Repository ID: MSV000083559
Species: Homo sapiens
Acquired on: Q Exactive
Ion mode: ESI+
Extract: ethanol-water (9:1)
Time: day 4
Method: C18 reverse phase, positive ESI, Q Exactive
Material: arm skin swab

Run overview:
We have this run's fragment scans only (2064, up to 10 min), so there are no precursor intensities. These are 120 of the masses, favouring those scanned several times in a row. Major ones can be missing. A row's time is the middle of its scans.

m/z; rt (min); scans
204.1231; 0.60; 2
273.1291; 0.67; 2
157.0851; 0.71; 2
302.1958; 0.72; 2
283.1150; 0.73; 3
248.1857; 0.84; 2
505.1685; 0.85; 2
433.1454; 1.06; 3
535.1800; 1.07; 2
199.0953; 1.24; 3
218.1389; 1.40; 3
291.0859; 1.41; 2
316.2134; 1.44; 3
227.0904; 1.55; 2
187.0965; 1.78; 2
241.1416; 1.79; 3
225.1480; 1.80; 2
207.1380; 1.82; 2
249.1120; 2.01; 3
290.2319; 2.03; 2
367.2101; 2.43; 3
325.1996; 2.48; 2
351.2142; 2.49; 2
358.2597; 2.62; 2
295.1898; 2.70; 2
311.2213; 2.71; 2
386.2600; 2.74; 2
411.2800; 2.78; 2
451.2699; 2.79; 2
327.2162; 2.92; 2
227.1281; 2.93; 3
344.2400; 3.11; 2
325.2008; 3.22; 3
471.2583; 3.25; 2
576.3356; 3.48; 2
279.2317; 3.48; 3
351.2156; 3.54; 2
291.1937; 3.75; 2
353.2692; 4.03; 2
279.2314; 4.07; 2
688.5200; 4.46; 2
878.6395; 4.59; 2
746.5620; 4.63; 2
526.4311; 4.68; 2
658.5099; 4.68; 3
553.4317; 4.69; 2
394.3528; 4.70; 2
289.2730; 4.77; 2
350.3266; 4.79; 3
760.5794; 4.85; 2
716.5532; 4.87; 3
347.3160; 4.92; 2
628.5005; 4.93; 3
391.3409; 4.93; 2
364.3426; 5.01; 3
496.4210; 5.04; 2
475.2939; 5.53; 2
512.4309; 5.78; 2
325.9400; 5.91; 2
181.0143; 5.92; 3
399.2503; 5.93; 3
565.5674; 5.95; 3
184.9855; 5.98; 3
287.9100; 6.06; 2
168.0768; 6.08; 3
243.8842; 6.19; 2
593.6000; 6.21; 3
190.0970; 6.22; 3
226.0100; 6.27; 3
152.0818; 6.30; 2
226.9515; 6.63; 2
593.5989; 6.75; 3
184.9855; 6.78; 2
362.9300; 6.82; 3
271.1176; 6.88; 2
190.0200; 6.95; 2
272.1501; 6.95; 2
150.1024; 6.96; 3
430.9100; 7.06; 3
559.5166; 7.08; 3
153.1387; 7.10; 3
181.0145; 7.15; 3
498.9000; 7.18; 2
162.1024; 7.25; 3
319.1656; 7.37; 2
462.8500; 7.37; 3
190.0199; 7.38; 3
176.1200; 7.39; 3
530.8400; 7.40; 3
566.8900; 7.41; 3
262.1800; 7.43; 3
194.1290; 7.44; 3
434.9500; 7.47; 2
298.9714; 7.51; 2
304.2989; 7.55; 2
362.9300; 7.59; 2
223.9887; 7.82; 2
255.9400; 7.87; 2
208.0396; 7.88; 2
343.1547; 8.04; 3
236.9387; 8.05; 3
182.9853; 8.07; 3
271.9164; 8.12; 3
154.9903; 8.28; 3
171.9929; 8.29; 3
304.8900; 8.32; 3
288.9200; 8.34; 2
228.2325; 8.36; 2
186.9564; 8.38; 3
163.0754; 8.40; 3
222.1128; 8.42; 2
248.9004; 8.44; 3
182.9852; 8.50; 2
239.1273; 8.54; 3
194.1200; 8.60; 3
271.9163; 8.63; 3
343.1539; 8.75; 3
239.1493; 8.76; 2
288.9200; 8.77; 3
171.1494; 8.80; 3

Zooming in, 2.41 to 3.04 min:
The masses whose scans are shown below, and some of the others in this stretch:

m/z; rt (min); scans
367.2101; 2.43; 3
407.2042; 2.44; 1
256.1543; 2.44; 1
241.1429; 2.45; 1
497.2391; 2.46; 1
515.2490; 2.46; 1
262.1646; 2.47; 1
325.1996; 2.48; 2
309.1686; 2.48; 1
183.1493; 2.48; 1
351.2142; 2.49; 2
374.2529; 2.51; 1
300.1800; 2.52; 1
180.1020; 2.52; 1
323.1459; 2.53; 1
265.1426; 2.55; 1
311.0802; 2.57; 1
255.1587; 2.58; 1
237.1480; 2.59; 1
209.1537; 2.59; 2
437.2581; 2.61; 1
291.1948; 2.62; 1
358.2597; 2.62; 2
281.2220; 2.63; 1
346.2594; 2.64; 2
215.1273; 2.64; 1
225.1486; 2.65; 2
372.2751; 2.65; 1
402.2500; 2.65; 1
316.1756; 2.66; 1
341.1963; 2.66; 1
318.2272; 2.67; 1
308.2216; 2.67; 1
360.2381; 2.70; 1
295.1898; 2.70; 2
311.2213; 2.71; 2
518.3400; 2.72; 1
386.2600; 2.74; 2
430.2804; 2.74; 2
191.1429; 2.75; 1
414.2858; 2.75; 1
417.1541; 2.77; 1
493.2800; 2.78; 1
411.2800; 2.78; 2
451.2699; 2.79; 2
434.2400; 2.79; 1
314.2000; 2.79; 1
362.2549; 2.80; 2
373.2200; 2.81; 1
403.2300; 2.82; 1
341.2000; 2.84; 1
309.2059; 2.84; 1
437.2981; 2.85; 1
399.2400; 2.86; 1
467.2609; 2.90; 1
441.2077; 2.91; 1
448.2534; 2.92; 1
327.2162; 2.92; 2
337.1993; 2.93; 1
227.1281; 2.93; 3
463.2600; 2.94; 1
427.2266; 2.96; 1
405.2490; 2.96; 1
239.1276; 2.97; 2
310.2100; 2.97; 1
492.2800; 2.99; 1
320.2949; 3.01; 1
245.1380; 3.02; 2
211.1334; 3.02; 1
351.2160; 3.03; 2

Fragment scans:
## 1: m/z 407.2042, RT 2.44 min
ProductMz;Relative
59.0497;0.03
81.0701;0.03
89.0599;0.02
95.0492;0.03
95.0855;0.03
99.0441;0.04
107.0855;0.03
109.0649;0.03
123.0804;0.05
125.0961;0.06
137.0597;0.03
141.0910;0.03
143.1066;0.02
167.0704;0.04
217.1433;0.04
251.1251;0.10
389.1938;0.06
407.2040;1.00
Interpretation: Likely formula C20H32O7 ([M+Na]+, ion C20H32NaO7+).
Annotated peaks:
59.0497 C3H7O+
81.0701 C6H9+
89.0599 C4H9O2+
95.0492 C6H7O+
95.0855 C7H11+
99.0441 C5H7O2+
107.0855 C8H11+
109.0649 C7H9O+
123.0804 C8H11O+
125.0961 C8H13O+
137.0597 C8H9O2+
141.0910 C8H13O2+
143.1066 C8H15O2+
167.0704 C9H11O3+
217.1433 C11H21O4+
251.1251 C12H20NaO4+
389.1938 C20H30NaO6+ (H2O lost)
407.2040 C20H32NaO7+ (precursor)

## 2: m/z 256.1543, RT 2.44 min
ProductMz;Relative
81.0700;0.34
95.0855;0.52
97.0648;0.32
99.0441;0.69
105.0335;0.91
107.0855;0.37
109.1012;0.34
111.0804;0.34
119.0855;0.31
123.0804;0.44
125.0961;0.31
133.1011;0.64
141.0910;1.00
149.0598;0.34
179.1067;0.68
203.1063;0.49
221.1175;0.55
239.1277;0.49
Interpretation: Composition C13H22NO4+; not identified further.
Annotated peaks:
81.0700 C6H9+
95.0855 C7H11+
97.0648 C6H9O+
99.0441 C5H7O2+
105.0335 C7H5O+
107.0855 C8H11+
109.1012 C8H13+
111.0804 C7H11O+
119.0855 C9H11+
123.0804 C8H11O+
125.0961 C8H13O+
133.1011 C10H13+
141.0910 C8H13O2+
179.1067 C11H15O2+ (C2H7NO2 lost)
203.1063 C13H15O2+ (2 H2O + NH3 lost)
221.1175 C13H17O3+ (H2O + NH3 lost)
239.1277 C13H19O4+ (NH3 lost)

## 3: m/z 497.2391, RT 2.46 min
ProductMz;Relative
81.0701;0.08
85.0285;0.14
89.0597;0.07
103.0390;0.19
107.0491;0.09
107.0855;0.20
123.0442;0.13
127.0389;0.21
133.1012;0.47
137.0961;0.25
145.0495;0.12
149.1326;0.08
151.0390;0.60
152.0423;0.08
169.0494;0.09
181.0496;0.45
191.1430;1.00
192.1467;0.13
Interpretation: Composition C25H37O10+; not identified further. Likely class: Fatty Acyls.
Annotated peaks:
81.0701 C6H9+
85.0285 C4H5O2+
89.0597 C4H9O2+
103.0390 C4H7O3+
107.0491 C7H7O+
107.0855 C8H11+
123.0442 C7H7O2+
127.0389 C6H7O3+
133.1012 C10H13+
137.0961 C9H13O+
145.0495 C6H9O4+
149.1326 C11H17+
151.0390 C8H7O3+
169.0494 C8H9O4+
181.0496 C9H9O4+
191.1430 C13H19O+

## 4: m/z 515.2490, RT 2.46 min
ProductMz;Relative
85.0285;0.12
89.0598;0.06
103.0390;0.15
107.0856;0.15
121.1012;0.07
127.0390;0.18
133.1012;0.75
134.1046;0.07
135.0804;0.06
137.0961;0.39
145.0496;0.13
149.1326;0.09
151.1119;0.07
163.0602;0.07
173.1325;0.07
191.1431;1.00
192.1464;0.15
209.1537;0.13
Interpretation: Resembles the [M+H]+ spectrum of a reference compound (CC1=C(C=CC(C)OC2OC(CO)C(O)C(O)C2OC2OCC(O)(CO)C2O)C(C)(C)CC(=O)C1, m/z 503.2487); the precursor differs by +C. (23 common, 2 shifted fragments) So [M+H]+ of C25H38O11. The scaffold is a hypothesis.
Annotated peaks:
85.0285 C4H5O2+
107.0856 C8H11+
121.1012 C9H13+
133.1012 C10H13+
135.0804 C9H11O+
137.0961 C9H13O+
145.0496 C6H9O4+
149.1326 C11H17+
151.1119 C10H15O+
173.1325 C13H17+
191.1431 C13H19O+
209.1537 C13H21O2+

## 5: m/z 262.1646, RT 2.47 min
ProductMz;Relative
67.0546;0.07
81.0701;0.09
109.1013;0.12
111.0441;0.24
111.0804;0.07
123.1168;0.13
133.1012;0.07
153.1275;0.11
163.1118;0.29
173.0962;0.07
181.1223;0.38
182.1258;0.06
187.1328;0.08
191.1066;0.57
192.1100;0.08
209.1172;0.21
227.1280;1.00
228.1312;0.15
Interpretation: Likely formula C12H20O5 ([M+NH4]+, ion C12H24NO5+).
Annotated peaks:
67.0546 C5H7+
81.0701 C6H9+
109.1013 C8H13+
111.0441 C6H7O2+
111.0804 C7H11O+
123.1168 C9H15+
133.1012 C10H13+
153.1275 C10H17O+
163.1118 C11H15O+
173.0962 C12H13O+
181.1223 C11H17O2+
187.1328 C10H19O3+ (C2H5NO2 lost)
191.1066 C12H15O2+
209.1172 C12H17O3+ (2 H2O + NH3 lost)
227.1280 C12H19O4+ (H2O + NH3 lost)

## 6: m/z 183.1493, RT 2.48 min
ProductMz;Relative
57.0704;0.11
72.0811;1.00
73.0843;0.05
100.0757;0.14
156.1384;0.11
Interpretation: Composition C10H19N2O+; not identified further.
Annotated peaks:
57.0704 C4H9+
72.0811 C4H10N+
100.0757 C5H10NO+ (C5H9N lost)
156.1384 C9H18NO+ (HCN lost)

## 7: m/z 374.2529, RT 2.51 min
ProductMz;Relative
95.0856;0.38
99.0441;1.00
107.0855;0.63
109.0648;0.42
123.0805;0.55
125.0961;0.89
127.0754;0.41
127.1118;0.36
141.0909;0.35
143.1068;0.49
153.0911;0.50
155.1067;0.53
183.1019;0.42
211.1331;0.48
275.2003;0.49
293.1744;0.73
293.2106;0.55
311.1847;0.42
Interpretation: Likely formula C19H32O6 ([M+NH4]+, ion C19H36NO6+).
Annotated peaks:
95.0856 C7H11+
99.0441 C5H7O2+
107.0855 C8H11+
109.0648 C7H9O+
123.0805 C8H11O+
125.0961 C8H13O+
127.0754 C7H11O2+
127.1118 C8H15O+
141.0909 C8H13O2+
143.1068 C8H15O2+
153.0911 C9H13O2+
155.1067 C9H15O2+
183.1019 C10H15O3+
211.1331 C12H19O3+
275.2003 C18H27O2+
293.1744 C17H25O4+
293.2106 C18H29O3+
311.1847 C17H27O5+

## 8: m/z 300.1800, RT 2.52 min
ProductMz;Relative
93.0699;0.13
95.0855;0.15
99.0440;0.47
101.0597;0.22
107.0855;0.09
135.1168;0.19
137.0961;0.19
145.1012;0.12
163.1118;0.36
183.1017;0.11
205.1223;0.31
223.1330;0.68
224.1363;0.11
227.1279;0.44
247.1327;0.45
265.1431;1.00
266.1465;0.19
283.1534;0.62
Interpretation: Likely formula C15H22O5 ([M+NH4]+, ion C15H26NO5+).
Annotated peaks:
93.0699 C7H9+
95.0855 C7H11+
99.0440 C5H7O2+
101.0597 C5H9O2+
107.0855 C8H11+
135.1168 C10H15+
137.0961 C9H13O+
145.1012 C11H13+
163.1118 C11H15O+
183.1017 C10H15O3+
205.1223 C13H17O2+
223.1330 C13H19O3+ (C2H7NO2 lost)
227.1279 C12H19O4+ (C3H7NO lost)
247.1327 C15H19O3+ (2 H2O + NH3 lost)
265.1431 C15H21O4+ (H2O + NH3 lost)
283.1534 C15H23O5+ (NH3 lost)

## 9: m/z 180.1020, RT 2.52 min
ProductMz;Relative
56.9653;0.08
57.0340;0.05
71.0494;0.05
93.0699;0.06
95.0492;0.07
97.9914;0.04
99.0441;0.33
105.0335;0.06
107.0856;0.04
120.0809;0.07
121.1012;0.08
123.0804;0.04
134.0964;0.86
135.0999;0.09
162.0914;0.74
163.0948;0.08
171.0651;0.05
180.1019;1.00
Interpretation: Likely formula C10H13NO2 ([M+H]+, ion C10H14NO2+).
Annotated peaks:
57.0340 C3H5O+
71.0494 C4H7O+
93.0699 C7H9+ (C3H5NO2 lost)
95.0492 C6H7O+ (C4H7NO lost)
99.0441 C5H7O2+ (C5H7N lost)
105.0335 C7H5O+ (C3H9NO lost)
107.0856 C8H11+ (C2H3NO2 lost)
120.0809 C8H10N+ (C2H4O2 lost)
121.1012 C9H13+ (CHNO2 lost)
123.0804 C8H11O+ (C2H3NO lost)
134.0964 C9H12N+ (CH2O2 lost)
162.0914 C10H12NO+ (H2O lost)
180.1019 C10H14NO2+ (precursor)

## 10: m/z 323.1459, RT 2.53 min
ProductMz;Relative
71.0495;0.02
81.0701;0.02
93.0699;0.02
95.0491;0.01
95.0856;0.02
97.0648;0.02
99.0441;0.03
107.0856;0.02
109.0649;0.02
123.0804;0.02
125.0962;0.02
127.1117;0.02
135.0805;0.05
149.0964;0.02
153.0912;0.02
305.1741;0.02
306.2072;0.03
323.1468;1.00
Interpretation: Composition C15H24NaO6+; not identified further. Another ion of the same compound would help confirm this.
Annotated peaks:
71.0495 C4H7O+
81.0701 C6H9+
93.0699 C7H9+
95.0491 C6H7O+
95.0856 C7H11+
97.0648 C6H9O+
99.0441 C5H7O2+
107.0856 C8H11+
109.0649 C7H9O+
123.0804 C8H11O+
125.0962 C8H13O+
127.1117 C8H15O+
135.0805 C9H11O+
149.0964 C10H13O+
153.0912 C9H13O2+
323.1468 C15H24NaO6+ (precursor)

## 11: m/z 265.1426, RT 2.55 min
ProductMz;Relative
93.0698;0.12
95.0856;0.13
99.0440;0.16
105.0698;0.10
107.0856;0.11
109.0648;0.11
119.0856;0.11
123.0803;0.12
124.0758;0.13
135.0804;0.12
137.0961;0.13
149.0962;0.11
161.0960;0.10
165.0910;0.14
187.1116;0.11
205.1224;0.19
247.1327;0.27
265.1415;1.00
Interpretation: Comes out with scan 8, and together they fit one molecule, C15H22O5, as [M+NH4]+ there and [M+H-H2O]+ here. That would make the ion C15H21O4+.
Annotated peaks:
93.0698 C7H9+
95.0856 C7H11+
99.0440 C5H7O2+
105.0698 C8H9+
107.0856 C8H11+
109.0648 C7H9O+
119.0856 C9H11+
123.0803 C8H11O+
135.0804 C9H11O+
137.0961 C9H13O+
149.0962 C10H13O+
161.0960 C11H13O+
165.0910 C10H13O2+
187.1116 C13H15O+ (C2H6O3 lost)
205.1224 C13H17O2+ (C2H4O2 lost)
247.1327 C15H19O3+ (H2O lost)
265.1415 C15H21O4+ (precursor)

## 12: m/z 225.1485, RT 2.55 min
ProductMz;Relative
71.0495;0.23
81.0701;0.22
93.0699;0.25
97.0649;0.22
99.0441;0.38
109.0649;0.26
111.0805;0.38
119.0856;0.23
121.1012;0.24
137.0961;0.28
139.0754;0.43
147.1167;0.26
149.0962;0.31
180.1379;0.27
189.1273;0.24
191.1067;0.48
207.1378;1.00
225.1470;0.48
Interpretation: Composition C13H21O3+; not identified further.
Annotated peaks:
71.0495 C4H7O+
81.0701 C6H9+
93.0699 C7H9+
97.0649 C6H9O+
99.0441 C5H7O2+
109.0649 C7H9O+
111.0805 C7H11O+
119.0856 C9H11+
121.1012 C9H13+
137.0961 C9H13O+ (C4H8O2 lost)
139.0754 C8H11O2+ (C5H10O lost)
147.1167 C11H15+ (C2H6O3 lost)
149.0962 C10H13O+ (C3H8O2 lost)
189.1273 C13H17O+ (2 H2O lost)
191.1067 C12H15O2+
207.1378 C13H19O2+ (H2O lost)
225.1470 C13H21O3+ (precursor)

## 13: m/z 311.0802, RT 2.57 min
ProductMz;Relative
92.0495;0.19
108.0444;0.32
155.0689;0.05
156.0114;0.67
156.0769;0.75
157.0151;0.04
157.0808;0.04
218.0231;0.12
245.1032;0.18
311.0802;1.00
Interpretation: C12H14N4O4S, seen as [M+H]+. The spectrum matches Sulfadimethoxine, COc1cc(NS(=O)(=O)c2ccc(N)cc2)nc(OC)n1 (MSI level 2). Could also be Sulfadoxine (COc1ncnc(NS(=O)(=O)c2ccc(N)cc2)c1OC). (Benzenoids / Benzene and substituted derivatives).
Annotated peaks:
92.0495 C6H6N+
108.0444 C6H6NO+
156.0114 C6H6NO2S+
156.0769 C6H10N3O2+
218.0231 C6H8N3O4S+ (C6H7N lost)
245.1032 C12H13N4O2+ (H2O2S lost)
311.0802 C12H15N4O4S+ (precursor)

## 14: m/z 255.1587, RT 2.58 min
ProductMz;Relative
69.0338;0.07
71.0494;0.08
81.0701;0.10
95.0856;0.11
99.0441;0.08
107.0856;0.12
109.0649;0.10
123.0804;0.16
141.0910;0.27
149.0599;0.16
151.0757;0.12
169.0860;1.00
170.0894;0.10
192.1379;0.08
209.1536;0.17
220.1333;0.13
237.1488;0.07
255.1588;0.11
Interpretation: Likely formula C14H22O4 ([M+H]+, ion C14H23O4+).
Annotated peaks:
69.0338 C4H5O+
71.0494 C4H7O+
81.0701 C6H9+
95.0856 C7H11+
99.0441 C5H7O2+
107.0856 C8H11+
109.0649 C7H9O+
123.0804 C8H11O+
141.0910 C8H13O2+
151.0757 C9H11O2+
169.0860 C9H13O3+ (C5H10O lost)
209.1536 C13H21O2+ (CH2O2 lost)
237.1488 C14H21O3+ (H2O lost)
255.1588 C14H23O4+ (precursor)

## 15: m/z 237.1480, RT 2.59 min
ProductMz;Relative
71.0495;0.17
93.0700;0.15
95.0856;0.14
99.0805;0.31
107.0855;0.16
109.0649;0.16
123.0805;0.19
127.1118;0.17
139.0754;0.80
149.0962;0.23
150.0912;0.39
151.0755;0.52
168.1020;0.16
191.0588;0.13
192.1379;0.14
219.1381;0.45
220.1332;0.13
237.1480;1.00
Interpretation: Appears at about the same time as scan 14, and together they fit one molecule, C14H22O4, as [M+H]+ there and [M+H-H2O]+ here. That would make the ion C14H21O3+.
Annotated peaks:
71.0495 C4H7O+
93.0700 C7H9+
95.0856 C7H11+
99.0805 C6H11O+
107.0855 C8H11+
109.0649 C7H9O+
123.0805 C8H11O+
127.1118 C8H15O+
139.0754 C8H11O2+ (C6H10O lost)
149.0962 C10H13O+ (C4H8O2 lost)
151.0755 C9H11O2+ (C5H10O lost)
219.1381 C14H19O2+ (H2O lost)
237.1480 C14H21O3+ (precursor)

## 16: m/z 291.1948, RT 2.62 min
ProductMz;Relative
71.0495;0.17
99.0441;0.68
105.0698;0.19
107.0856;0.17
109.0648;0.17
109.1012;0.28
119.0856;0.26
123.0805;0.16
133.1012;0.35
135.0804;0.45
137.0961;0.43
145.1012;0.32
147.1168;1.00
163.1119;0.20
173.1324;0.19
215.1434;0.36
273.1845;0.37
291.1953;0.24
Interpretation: Composition C18H27O3+; not identified further.
Annotated peaks:
71.0495 C4H7O+
99.0441 C5H7O2+
105.0698 C8H9+
107.0856 C8H11+
109.0648 C7H9O+
109.1012 C8H13+
119.0856 C9H11+
123.0805 C8H11O+
133.1012 C10H13+
135.0804 C9H11O+
137.0961 C9H13O+
145.1012 C11H13+
147.1168 C11H15+
163.1119 C11H15O+
173.1324 C13H17+
215.1434 C15H19O+ (C3H8O2 lost)
273.1845 C18H25O2+ (H2O lost)
291.1953 C18H27O3+ (precursor)

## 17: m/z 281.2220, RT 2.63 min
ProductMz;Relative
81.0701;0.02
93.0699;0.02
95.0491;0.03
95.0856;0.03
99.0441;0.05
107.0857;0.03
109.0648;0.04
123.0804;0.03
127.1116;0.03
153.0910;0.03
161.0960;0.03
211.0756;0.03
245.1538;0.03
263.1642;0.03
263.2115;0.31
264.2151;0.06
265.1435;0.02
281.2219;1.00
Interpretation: Likely formula C16H28N2O2 ([M+H]+, ion C16H29N2O2+).
Annotated peaks:
81.0701 C6H9+
93.0699 C7H9+
95.0491 C6H7O+
95.0856 C7H11+
99.0441 C5H7O2+
107.0857 C8H11+
109.0648 C7H9O+
123.0804 C8H11O+
127.1116 C8H15O+
153.0910 C9H13O2+
263.2115 C16H27N2O+ (H2O lost)
281.2219 C16H29N2O2+ (precursor)

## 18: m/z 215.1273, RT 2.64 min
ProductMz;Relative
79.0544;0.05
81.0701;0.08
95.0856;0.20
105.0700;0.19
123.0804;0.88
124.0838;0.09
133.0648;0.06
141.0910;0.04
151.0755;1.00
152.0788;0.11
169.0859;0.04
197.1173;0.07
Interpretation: Likely formula C11H18O4 ([M+H]+, ion C11H19O4+).
Annotated peaks:
79.0544 C6H7+
81.0701 C6H9+
95.0856 C7H11+
105.0700 C8H9+
123.0804 C8H11O+ (C3H8O3 lost)
133.0648 C9H9O+
141.0910 C8H13O2+ (C3H6O2 lost)
151.0755 C9H11O2+
169.0859 C9H13O3+ (C2H6O lost)
197.1173 C11H17O3+ (H2O lost)
Chance of each structure for C11H18O4 [M+H]+:
COC(=O)CCC=CCCCC(=O)OC (in silico) 11%
dimethyl 2-(4-methylpent-4-enyl)propanedioate, C=C(C)CCCC(C(=O)OC)C(=O)OC 9%
dimethyl (Z)-3-methyloct-2-enedioate, COC(=O)C=C(C)CCCCC(=O)OC 4%
something else 76%

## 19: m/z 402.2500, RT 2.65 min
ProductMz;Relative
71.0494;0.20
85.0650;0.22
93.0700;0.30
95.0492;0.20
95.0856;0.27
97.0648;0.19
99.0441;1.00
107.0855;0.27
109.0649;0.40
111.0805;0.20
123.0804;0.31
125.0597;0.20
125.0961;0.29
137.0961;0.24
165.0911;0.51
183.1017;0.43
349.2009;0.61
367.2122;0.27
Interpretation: Likely formula C20H32O7 ([M+NH4]+, ion C20H36NO7+).
Annotated peaks:
71.0494 C4H7O+
85.0650 C5H9O+
93.0700 C7H9+
95.0492 C6H7O+
95.0856 C7H11+
97.0648 C6H9O+
99.0441 C5H7O2+
107.0855 C8H11+
109.0649 C7H9O+
111.0805 C7H11O+
123.0804 C8H11O+
125.0597 C7H9O2+
125.0961 C8H13O+
137.0961 C9H13O+
165.0911 C10H13O2+
183.1017 C10H15O3+
349.2009 C20H29O5+ (2 H2O + NH3 lost)
367.2122 C20H31O6+ (H2O + NH3 lost)

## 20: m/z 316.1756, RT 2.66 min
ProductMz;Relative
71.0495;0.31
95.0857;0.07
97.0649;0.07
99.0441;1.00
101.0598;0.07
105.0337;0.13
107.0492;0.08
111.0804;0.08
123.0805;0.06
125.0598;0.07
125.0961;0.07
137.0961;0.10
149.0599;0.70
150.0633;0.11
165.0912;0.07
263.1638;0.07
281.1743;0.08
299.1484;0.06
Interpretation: Likely formula C15H22O6 ([M+NH4]+, ion C15H26NO6+).
Annotated peaks:
71.0495 C4H7O+
95.0857 C7H11+
97.0649 C6H9O+
99.0441 C5H7O2+
101.0598 C5H9O2+
105.0337 C7H5O+
107.0492 C7H7O+
111.0804 C7H11O+
123.0805 C8H11O+
125.0598 C7H9O2+
125.0961 C8H13O+
137.0961 C9H13O+
149.0599 C9H9O2+
165.0912 C10H13O2+
299.1484 C15H23O6+ (NH3 lost)
Chance of each structure for C15H22O6 [M+NH4]+:
2-[2-[2-(2-hydroxyethoxy)ethoxy]ethoxy]ethyl benzoate, O=C(OCCOCCOCCOCCO)c1ccccc1 35%
something else 65%

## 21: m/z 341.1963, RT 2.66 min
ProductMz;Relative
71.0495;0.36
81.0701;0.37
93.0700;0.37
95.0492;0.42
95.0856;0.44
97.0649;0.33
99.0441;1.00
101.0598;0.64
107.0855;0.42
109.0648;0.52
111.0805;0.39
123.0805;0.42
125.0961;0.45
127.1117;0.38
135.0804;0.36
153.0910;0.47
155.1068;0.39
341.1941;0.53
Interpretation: Composition C18H29O6+; not identified further.
Annotated peaks:
71.0495 C4H7O+
81.0701 C6H9+
93.0700 C7H9+
95.0492 C6H7O+
95.0856 C7H11+
97.0649 C6H9O+
99.0441 C5H7O2+
101.0598 C5H9O2+
107.0855 C8H11+
109.0648 C7H9O+
111.0805 C7H11O+
123.0805 C8H11O+
125.0961 C8H13O+
127.1117 C8H15O+
135.0804 C9H11O+
153.0910 C9H13O2+
155.1068 C9H15O2+
341.1941 C18H29O6+ (precursor)

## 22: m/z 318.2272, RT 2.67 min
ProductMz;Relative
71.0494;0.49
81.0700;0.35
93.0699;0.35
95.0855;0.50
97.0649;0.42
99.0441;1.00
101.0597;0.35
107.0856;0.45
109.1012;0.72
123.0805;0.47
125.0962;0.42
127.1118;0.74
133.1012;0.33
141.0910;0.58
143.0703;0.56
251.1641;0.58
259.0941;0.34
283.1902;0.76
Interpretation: Likely formula C16H28O5 ([M+NH4]+, ion C16H32NO5+).
Annotated peaks:
71.0494 C4H7O+
81.0700 C6H9+
93.0699 C7H9+
95.0855 C7H11+
97.0649 C6H9O+
99.0441 C5H7O2+
101.0597 C5H9O2+
107.0856 C8H11+
109.1012 C8H13+
123.0805 C8H11O+
125.0962 C8H13O+
127.1118 C8H15O+
133.1012 C10H13+
141.0910 C8H13O2+
143.0703 C7H11O3+
251.1641 C15H23O3+
283.1902 C16H27O4+ (H2O + NH3 lost)

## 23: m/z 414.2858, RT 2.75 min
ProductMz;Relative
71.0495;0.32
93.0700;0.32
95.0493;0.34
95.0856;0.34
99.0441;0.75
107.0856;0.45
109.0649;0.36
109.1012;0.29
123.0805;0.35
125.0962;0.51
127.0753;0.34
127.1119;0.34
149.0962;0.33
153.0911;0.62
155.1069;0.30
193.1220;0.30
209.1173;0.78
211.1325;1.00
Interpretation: Likely formula C22H36O6 ([M+NH4]+, ion C22H40NO6+).
Annotated peaks:
71.0495 C4H7O+
93.0700 C7H9+
95.0493 C6H7O+
95.0856 C7H11+
99.0441 C5H7O2+
107.0856 C8H11+
109.0649 C7H9O+
109.1012 C8H13+
123.0805 C8H11O+
125.0962 C8H13O+
127.0753 C7H11O2+
127.1119 C8H15O+
149.0962 C10H13O+
153.0911 C9H13O2+
155.1069 C9H15O2+
193.1220 C12H17O2+
209.1173 C12H17O3+
211.1325 C12H19O3+

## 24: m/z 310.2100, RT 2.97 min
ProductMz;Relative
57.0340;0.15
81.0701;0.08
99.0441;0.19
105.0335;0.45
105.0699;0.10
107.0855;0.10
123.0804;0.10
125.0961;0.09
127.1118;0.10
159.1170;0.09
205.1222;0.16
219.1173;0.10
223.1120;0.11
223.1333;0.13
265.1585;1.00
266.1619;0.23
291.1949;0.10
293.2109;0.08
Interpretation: Fragments with one fitting formula: 107.0855 C8H11+, 105.0699 C8H9+, 81.0701 C6H9+, 57.0340 C3H5O+.

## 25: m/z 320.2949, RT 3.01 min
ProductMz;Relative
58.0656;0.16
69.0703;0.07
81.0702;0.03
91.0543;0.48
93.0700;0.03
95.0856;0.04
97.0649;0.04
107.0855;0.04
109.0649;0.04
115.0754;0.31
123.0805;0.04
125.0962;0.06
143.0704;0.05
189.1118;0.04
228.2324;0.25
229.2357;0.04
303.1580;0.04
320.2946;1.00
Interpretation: Likely formula C21H38NO ([M]+, ion C21H38NO+). Likely class: Benzene and substituted derivatives.
Annotated peaks:
58.0656 C3H8N+
69.0703 C5H9+
81.0702 C6H9+
91.0543 C7H7+
93.0700 C7H9+
95.0856 C7H11+
97.0649 C6H9O+
107.0855 C8H11+
109.0649 C7H9O+
123.0805 C8H11O+
125.0962 C8H13O+
228.2324 C14H30NO+ (C7H8 lost)
320.2946 C21H38NO+ (precursor)

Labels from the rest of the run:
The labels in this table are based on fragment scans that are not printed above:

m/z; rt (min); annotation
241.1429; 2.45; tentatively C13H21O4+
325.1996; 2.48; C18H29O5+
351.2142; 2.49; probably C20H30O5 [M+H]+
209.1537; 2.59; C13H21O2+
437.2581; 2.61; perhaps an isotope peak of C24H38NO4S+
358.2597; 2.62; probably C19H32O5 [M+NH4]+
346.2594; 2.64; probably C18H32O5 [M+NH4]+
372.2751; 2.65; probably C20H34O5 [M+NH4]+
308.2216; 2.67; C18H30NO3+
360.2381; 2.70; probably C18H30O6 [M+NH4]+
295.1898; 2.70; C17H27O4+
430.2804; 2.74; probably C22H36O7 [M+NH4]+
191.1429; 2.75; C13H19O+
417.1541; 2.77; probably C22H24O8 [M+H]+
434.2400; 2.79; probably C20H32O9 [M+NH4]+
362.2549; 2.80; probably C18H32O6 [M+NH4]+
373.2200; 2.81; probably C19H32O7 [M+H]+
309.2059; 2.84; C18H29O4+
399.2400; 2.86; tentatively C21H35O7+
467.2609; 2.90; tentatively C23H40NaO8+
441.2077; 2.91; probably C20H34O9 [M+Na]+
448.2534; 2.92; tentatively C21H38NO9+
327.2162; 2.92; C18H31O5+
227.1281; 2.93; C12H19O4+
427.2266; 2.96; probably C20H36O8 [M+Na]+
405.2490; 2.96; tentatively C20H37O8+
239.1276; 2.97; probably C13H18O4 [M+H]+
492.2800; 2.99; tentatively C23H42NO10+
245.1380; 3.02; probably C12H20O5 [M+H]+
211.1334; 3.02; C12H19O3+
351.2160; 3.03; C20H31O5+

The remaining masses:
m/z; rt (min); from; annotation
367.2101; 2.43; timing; probably [M+H-H2O]+ of the molecule that gives 407.2042 (C20H32O7)
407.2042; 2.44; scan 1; probably C20H32O7 [M+Na]+
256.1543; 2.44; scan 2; C13H22NO4+
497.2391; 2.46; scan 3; C25H37O10+
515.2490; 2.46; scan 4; probably C25H38O11 [M+H]+
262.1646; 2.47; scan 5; probably C12H20O5 [M+NH4]+
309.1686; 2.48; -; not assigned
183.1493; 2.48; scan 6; C10H19N2O+
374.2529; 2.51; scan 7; probably C19H32O6 [M+NH4]+
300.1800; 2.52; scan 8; probably C15H22O5 [M+NH4]+
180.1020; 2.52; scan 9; probably C10H13NO2 [M+H]+
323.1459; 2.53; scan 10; probably C15H24NaO6+
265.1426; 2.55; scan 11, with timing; probably [M+H-H2O]+ of the molecule that gives 300.1800 (C15H22O5)
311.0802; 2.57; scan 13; putatively Sulfadimethoxine or an isomer, C12H14N4O4S [M+H]+, often an added standard
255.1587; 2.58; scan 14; probably C14H22O4 [M+H]+
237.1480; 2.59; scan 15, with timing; probably [M+H-H2O]+ of the molecule that gives 255.1587 (C14H22O4)
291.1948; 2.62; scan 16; C18H27O3+
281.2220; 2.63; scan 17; probably C16H28N2O2 [M+H]+
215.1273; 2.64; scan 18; probably C11H18O4 [M+H]+
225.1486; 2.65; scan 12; C13H21O3+
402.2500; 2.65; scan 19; probably C20H32O7 [M+NH4]+
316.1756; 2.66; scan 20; probably C15H22O6 [M+NH4]+
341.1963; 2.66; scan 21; C18H29O6+
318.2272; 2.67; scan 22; probably C16H28O5 [M+NH4]+
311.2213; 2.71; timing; probably [M+H-H2O]+ of the molecule that gives 346.2594 (C18H32O5)
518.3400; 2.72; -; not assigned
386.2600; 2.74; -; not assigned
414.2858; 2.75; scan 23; probably C22H36O6 [M+NH4]+
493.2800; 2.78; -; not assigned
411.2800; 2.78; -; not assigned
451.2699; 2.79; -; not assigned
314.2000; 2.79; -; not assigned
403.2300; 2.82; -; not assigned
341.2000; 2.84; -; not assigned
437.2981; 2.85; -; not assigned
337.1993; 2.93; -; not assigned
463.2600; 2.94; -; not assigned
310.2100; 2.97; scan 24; not assigned
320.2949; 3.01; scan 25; probably C21H38NO [M]+

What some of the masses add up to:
- At 2.44 min, 2 masses probably come from one molecule, C20H32O7: 407.2042 [M+Na]+ and 367.2101 [M+H-H2O]+.
- At 2.52 min, 2 masses probably come from one molecule, C15H22O5: 300.1800 [M+NH4]+ and 265.1426 [M+H-H2O]+.
- At 2.58 min, 2 masses probably come from one molecule, C14H22O4: 255.1587 [M+H]+ and 237.1480 [M+H-H2O]+.
- At 2.64 min, 2 masses probably come from one molecule, C18H32O5: 346.2594 [M+NH4]+ and 311.2213 [M+H-H2O]+.